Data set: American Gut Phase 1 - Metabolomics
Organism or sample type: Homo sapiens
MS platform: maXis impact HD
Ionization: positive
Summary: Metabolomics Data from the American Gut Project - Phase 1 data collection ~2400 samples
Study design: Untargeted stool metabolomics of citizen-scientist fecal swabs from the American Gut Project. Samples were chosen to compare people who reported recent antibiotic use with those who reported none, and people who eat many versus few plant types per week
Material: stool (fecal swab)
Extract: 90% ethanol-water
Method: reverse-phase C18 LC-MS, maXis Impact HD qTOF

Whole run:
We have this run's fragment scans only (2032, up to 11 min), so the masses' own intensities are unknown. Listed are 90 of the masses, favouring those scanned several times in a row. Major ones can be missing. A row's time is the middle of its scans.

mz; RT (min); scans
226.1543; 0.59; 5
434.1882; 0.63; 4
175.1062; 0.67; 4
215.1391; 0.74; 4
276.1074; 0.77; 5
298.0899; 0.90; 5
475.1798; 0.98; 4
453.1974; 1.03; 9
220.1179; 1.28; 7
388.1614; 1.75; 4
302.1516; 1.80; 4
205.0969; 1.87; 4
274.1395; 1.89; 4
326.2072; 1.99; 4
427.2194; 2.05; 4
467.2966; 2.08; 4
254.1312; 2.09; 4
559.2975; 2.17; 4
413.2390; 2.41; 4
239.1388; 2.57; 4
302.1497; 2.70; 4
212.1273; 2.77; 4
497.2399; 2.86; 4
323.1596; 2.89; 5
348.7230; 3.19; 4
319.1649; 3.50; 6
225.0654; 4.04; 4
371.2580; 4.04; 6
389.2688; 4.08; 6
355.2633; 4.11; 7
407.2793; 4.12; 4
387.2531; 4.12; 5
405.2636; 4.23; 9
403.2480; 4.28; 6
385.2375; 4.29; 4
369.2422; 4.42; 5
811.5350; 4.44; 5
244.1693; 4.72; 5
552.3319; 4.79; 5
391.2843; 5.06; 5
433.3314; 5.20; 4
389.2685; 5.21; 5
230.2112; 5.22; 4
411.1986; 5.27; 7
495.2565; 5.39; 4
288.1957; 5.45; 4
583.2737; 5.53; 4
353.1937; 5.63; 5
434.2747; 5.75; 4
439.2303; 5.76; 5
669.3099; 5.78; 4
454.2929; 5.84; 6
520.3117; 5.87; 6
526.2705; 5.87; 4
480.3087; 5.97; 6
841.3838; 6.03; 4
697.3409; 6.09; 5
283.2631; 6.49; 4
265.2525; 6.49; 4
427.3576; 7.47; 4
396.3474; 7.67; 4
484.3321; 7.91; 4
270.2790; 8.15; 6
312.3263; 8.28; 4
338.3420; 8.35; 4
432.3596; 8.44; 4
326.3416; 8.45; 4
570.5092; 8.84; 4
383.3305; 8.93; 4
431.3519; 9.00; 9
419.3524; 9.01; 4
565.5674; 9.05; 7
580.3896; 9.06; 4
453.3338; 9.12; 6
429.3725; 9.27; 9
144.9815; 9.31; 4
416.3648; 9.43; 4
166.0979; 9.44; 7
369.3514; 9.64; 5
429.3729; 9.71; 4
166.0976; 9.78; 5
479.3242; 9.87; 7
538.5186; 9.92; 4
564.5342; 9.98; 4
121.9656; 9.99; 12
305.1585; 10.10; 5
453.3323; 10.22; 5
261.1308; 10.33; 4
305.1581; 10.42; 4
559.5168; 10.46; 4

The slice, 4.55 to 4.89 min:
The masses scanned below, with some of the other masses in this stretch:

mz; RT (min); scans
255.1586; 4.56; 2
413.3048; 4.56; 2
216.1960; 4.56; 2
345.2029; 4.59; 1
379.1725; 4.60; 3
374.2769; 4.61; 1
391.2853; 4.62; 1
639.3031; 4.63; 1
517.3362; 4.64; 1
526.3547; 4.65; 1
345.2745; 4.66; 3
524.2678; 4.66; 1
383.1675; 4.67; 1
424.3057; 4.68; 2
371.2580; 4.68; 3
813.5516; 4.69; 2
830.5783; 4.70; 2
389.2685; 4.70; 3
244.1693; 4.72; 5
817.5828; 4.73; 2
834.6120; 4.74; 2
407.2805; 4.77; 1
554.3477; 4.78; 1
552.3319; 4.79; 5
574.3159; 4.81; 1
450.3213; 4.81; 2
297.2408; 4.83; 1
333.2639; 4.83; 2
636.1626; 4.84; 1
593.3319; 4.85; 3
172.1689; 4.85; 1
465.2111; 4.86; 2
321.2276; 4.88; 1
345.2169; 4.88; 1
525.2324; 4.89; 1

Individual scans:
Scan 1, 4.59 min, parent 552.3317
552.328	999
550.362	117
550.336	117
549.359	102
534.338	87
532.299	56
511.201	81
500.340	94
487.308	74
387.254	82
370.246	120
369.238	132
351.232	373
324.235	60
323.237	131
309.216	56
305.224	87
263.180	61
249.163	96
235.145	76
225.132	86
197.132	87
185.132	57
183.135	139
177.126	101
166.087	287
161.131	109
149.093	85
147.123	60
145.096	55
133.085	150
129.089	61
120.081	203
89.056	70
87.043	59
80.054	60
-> Best ion formula, uncertain: C33H46NO6+.

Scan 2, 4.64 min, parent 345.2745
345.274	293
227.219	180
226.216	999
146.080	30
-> The ion is C18H37N2O4+. A better scan would help confirm this. Estimated probability 0.91.
Candidates for C18H36N2O4 [M+H]+, with the chance of each:
  CCCCCCCCCCCC(=O)NCCN(CCO)CC(=O)O 0.12
  other 0.88
Peak assignments:
  226.216 = C14H28NO+
  345.274 = C18H37N2O4+ (precursor)

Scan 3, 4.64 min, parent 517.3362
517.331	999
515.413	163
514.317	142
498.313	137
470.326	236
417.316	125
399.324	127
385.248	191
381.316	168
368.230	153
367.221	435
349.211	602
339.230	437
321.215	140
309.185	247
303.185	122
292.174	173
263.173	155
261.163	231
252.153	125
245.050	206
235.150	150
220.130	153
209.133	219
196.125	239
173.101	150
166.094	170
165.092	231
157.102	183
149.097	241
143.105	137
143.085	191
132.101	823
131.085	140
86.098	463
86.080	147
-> Fragments with one fitting formula: 143.085 C11H11+, 131.085 C10H11+. Formula: undetermined. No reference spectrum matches.

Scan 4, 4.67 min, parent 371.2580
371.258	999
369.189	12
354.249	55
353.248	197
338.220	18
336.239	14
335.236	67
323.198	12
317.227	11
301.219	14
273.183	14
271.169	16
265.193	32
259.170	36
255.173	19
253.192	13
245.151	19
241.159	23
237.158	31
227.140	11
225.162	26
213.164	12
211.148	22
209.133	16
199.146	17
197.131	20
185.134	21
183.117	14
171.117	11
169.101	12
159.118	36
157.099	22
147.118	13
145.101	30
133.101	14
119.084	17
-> The ion is C24H35O3+.

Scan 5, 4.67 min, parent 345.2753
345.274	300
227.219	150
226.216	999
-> Ion C18H37N2O4+, likely [M+H]+ of C18H36N2O4; structure open. A better scan would help confirm this. Estimated probability 0.87.
Candidates for C18H36N2O4 [M+H]+, with the chance of each:
  CCCCCCCCCCCC(=O)NCCN(CCO)CC(=O)O 0.41
  other 0.59
Peak assignments:
  226.216 = C14H28NO+
  345.274 = C18H37N2O4+ (precursor)

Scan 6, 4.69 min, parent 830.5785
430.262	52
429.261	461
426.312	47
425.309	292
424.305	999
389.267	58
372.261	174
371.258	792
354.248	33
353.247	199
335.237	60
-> Ion C48H80NO10+, likely [2M+NH4]+ of C24H38O5; structure open. Another ion of the same compound would help confirm this. Estimated probability 0.75.
Peak assignments:
  335.237 = C24H31O+
  353.247 = C24H33O2+
  371.258 = C24H35O3+
  389.267 = C24H37O4+
  424.305 = C24H42NO5+
  429.261 = C26H37O5+

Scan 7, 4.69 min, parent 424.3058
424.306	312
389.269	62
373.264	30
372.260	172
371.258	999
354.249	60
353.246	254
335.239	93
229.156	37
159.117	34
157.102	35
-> Comes out with scan 6, and the two masses fit one molecule, C24H38O5, as [2M+NH4]+ there and [M+NH4]+ here. The ion is then C24H42NO5+.
Candidates for C24H38O5 [M+NH4]+, with the chance of each:
  3-alpha-7-beta-12-keto, CC(CCC(=O)O)C1CCC2C3C(O)CC4CC(O)CCC4(C)C3CC(=O)C12C 0.23
  7-Ketodeoxycholic acid, CC(CCC(=O)O)C1CCC2C3C(=O)CC4CC(O)CCC4(C)C3CC(O)C12C 0.12
  3beta,7alpha,12alpha-Trihydroxychol-5-en-24-oic Acid, CC(CCC(=O)O)C1CCC2C3C(O)C=C4CC(O)CCC4(C)C3CC(O)C12C 0.06
  3-Dehydrocholic acid, CC(CCC(=O)O)C1CCC2C3C(O)CC4CC(=O)CCC4(C)C3CC(O)C12C 0.06
  CC(CCC(=O)O)C1CCC2C3C(O)CC4CC(O)CCC4(C)C3C(=O)CC12C 0.04
  other 0.49
Peak assignments:
  353.246 = C24H33O2+
  371.258 = C24H35O3+ loss of 2 H2O + NH3
  424.306 = C24H42NO5+ (precursor)

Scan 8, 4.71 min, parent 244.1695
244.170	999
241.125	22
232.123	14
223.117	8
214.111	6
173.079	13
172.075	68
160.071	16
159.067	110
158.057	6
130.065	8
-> Ion C16H22NO+, likely [M+H]+ of C16H21NO; structure open. A better scan would help confirm this. Estimated probability 0.81.
Candidates for C16H21NO [M+H]+, with the chance of each:
  HHQ, CCCCCCCc1cc(=O)c2ccccc2[nH]1 0.20
  2-(5-methylhexyl)-1H-quinolin-4-one, CC(C)CCCCc1cc(=O)c2ccccc2[nH]1 0.04
  other 0.76
Peak assignments:
  130.065 = C9H8N+
  159.067 = C10H9NO+•
  172.075 = C11H10NO+ loss of C5H12
  244.170 = C16H22NO+ (precursor)

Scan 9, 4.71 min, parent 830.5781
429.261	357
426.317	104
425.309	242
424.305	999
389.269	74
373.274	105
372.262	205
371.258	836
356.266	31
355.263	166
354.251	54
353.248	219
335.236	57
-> The ion is C48H80NO10+. Another ion of the same compound would help confirm this. Estimated probability 0.93.
Peak assignments:
  335.236 = C24H31O+
  355.263 = C24H35O2+
  371.258 = C24H35O3+
  373.274 = C24H37O3+
  389.269 = C24H37O4+
  424.305 = C24H42NO5+
  429.261 = C26H37O5+

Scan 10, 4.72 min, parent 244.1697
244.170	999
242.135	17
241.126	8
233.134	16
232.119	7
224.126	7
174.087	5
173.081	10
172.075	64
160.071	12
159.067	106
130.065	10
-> Ion C16H22NO+, likely [M+H]+ of C16H21NO; structure open. A better scan would help confirm this. Estimated probability 0.81.
Candidates for C16H21NO [M+H]+, with the chance of each:
  HHQ, CCCCCCCc1cc(=O)c2ccccc2[nH]1 0.20
  2-(5-methylhexyl)-1H-quinolin-4-one, CC(C)CCCCc1cc(=O)c2ccccc2[nH]1 0.04
  other 0.76
Peak assignments:
  130.065 = C9H8N+
  159.067 = C10H9NO+•
  172.075 = C11H10NO+ loss of C5H12
  244.170 = C16H22NO+ (precursor)

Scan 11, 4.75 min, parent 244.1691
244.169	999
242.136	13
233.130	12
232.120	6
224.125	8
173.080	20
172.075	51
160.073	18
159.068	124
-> Ion C16H22NO+, likely [M+H]+ of C16H21NO; structure open. A better scan would help confirm this. Estimated probability 0.78.
Peak assignments:
  159.068 = C10H9NO+•
  172.075 = C11H10NO+ loss of C5H12
  244.169 = C16H22NO+ (precursor)

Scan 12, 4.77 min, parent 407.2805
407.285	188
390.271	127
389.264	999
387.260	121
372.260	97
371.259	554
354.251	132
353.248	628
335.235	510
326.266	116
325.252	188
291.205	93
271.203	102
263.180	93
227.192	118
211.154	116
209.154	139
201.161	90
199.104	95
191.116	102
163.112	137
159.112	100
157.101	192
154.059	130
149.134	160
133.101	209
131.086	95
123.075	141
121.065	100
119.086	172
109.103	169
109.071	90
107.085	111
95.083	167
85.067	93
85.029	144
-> Comes out with scan 6, and together they fit one molecule, C24H38O5, as [2M+NH4]+ there and [M+H]+ here. The ion is then C24H39O5+.

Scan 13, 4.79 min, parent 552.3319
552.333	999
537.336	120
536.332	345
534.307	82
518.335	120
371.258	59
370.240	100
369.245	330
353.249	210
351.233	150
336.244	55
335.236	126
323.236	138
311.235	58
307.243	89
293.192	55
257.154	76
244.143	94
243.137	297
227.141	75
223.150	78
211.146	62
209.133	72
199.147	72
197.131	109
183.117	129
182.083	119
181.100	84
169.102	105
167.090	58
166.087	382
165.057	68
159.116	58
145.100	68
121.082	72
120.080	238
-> Best ion formula, uncertain: C33H46NO6+.

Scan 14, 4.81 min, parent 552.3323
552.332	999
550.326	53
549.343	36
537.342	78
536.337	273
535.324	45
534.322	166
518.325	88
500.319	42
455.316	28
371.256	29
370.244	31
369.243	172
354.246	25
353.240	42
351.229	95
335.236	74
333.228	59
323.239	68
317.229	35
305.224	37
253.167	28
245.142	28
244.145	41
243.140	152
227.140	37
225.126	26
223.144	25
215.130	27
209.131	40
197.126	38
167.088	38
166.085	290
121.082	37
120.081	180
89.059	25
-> Best ion formula, uncertain: C33H46NO6+.

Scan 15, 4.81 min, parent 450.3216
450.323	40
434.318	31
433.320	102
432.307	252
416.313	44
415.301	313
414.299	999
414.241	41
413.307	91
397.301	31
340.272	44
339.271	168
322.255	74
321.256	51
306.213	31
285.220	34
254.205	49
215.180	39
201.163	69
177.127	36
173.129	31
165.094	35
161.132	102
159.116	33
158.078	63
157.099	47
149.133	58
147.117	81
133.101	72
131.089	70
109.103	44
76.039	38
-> Likely Glycoursodeoxycholic acid, CC(CCC(=O)NCC(=O)O)C1CCC2C3C(O)CC4CC(O)CCC4(C)C3CCC12C or a close isomer (C26H43NO5, [M+H]+). Estimated probability 0.88. Class: Steroids and steroid derivatives. A better scan would help confirm this.
Peak assignments:
  133.101 = C10H13+
  147.117 = C11H15+
  161.132 = C12H17+
  201.163 = C15H21+
  321.256 = C24H33+
  414.299 = C26H40NO3+ loss of 2 H2O
  450.323 = C26H44NO5+ (precursor)

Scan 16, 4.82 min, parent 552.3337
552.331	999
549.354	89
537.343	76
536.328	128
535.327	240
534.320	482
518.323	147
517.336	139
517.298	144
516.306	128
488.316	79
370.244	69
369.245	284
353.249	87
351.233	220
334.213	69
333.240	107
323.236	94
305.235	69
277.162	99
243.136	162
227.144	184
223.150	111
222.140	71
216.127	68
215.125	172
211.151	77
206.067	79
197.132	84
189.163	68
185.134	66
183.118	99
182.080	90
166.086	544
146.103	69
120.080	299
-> Best ion formula, uncertain: C33H46NO6+. A better scan would help confirm this.

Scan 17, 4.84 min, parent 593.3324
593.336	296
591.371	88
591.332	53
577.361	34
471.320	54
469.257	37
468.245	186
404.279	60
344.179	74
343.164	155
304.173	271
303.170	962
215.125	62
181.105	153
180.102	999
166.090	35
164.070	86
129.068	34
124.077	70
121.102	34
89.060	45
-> Ion C33H45N4O6+, likely [M+H]+ of C33H44N4O6; structure open.

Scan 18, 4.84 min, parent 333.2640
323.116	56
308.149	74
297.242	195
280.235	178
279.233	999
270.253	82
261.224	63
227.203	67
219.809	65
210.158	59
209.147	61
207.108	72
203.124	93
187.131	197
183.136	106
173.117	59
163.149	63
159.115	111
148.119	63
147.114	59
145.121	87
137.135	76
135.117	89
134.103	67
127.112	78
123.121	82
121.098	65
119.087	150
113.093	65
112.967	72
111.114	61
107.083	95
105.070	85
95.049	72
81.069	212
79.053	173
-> The ion is C18H37O5+. A better scan would help confirm this.

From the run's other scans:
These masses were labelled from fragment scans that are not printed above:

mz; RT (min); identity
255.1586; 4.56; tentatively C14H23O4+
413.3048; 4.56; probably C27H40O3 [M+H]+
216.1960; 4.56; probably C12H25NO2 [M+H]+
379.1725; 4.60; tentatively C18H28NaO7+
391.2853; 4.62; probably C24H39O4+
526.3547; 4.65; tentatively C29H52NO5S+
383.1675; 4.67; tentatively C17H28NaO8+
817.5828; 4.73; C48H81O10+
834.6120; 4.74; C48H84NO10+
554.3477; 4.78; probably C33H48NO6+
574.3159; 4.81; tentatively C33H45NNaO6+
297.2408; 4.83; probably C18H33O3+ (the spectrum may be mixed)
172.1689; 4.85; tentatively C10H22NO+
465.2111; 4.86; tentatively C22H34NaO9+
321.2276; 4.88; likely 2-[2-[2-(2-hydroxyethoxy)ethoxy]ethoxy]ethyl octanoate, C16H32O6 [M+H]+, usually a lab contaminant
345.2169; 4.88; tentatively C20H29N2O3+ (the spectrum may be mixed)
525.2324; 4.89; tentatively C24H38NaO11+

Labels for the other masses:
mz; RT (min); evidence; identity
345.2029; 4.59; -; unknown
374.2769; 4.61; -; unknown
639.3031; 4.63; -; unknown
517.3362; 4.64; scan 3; unknown
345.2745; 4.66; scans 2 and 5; probably C18H36N2O4 [M+H]+
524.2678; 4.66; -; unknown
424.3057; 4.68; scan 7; probably C24H38O5 [M+NH4]+
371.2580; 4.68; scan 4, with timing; probably [M+H-2H2O]+ of the molecule that gives 424.3057 (C24H38O5)
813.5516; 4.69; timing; probably [2M+H]+ of the molecule that gives 424.3057 (C24H38O5)
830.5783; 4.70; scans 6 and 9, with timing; probably [2M+NH4]+ of the molecule that gives 424.3057 (C24H38O5)
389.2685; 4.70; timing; probably [M+H-H2O]+ of the molecule that gives 424.3057 (C24H38O5)
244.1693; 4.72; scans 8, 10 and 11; probably C16H21NO [M+H]+
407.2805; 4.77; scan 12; tentatively C24H39O5+
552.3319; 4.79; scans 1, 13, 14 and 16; tentatively C33H46NO6+
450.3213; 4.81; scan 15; likely Glycoursodeoxycholic acid or an isomer, C26H43NO5 [M+H]+
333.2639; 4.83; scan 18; probably C18H37O5+
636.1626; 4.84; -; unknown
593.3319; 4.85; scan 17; probably C33H44N4O6 [M+H]+

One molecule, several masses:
- At 4.68 min, 5 masses probably come from one molecule, C24H38O5: 424.3057 [M+NH4]+, 389.2685 [M+H-H2O]+, 371.2580 [M+H-2H2O]+, 813.5516 [2M+H]+ and 830.5783 [2M+NH4]+.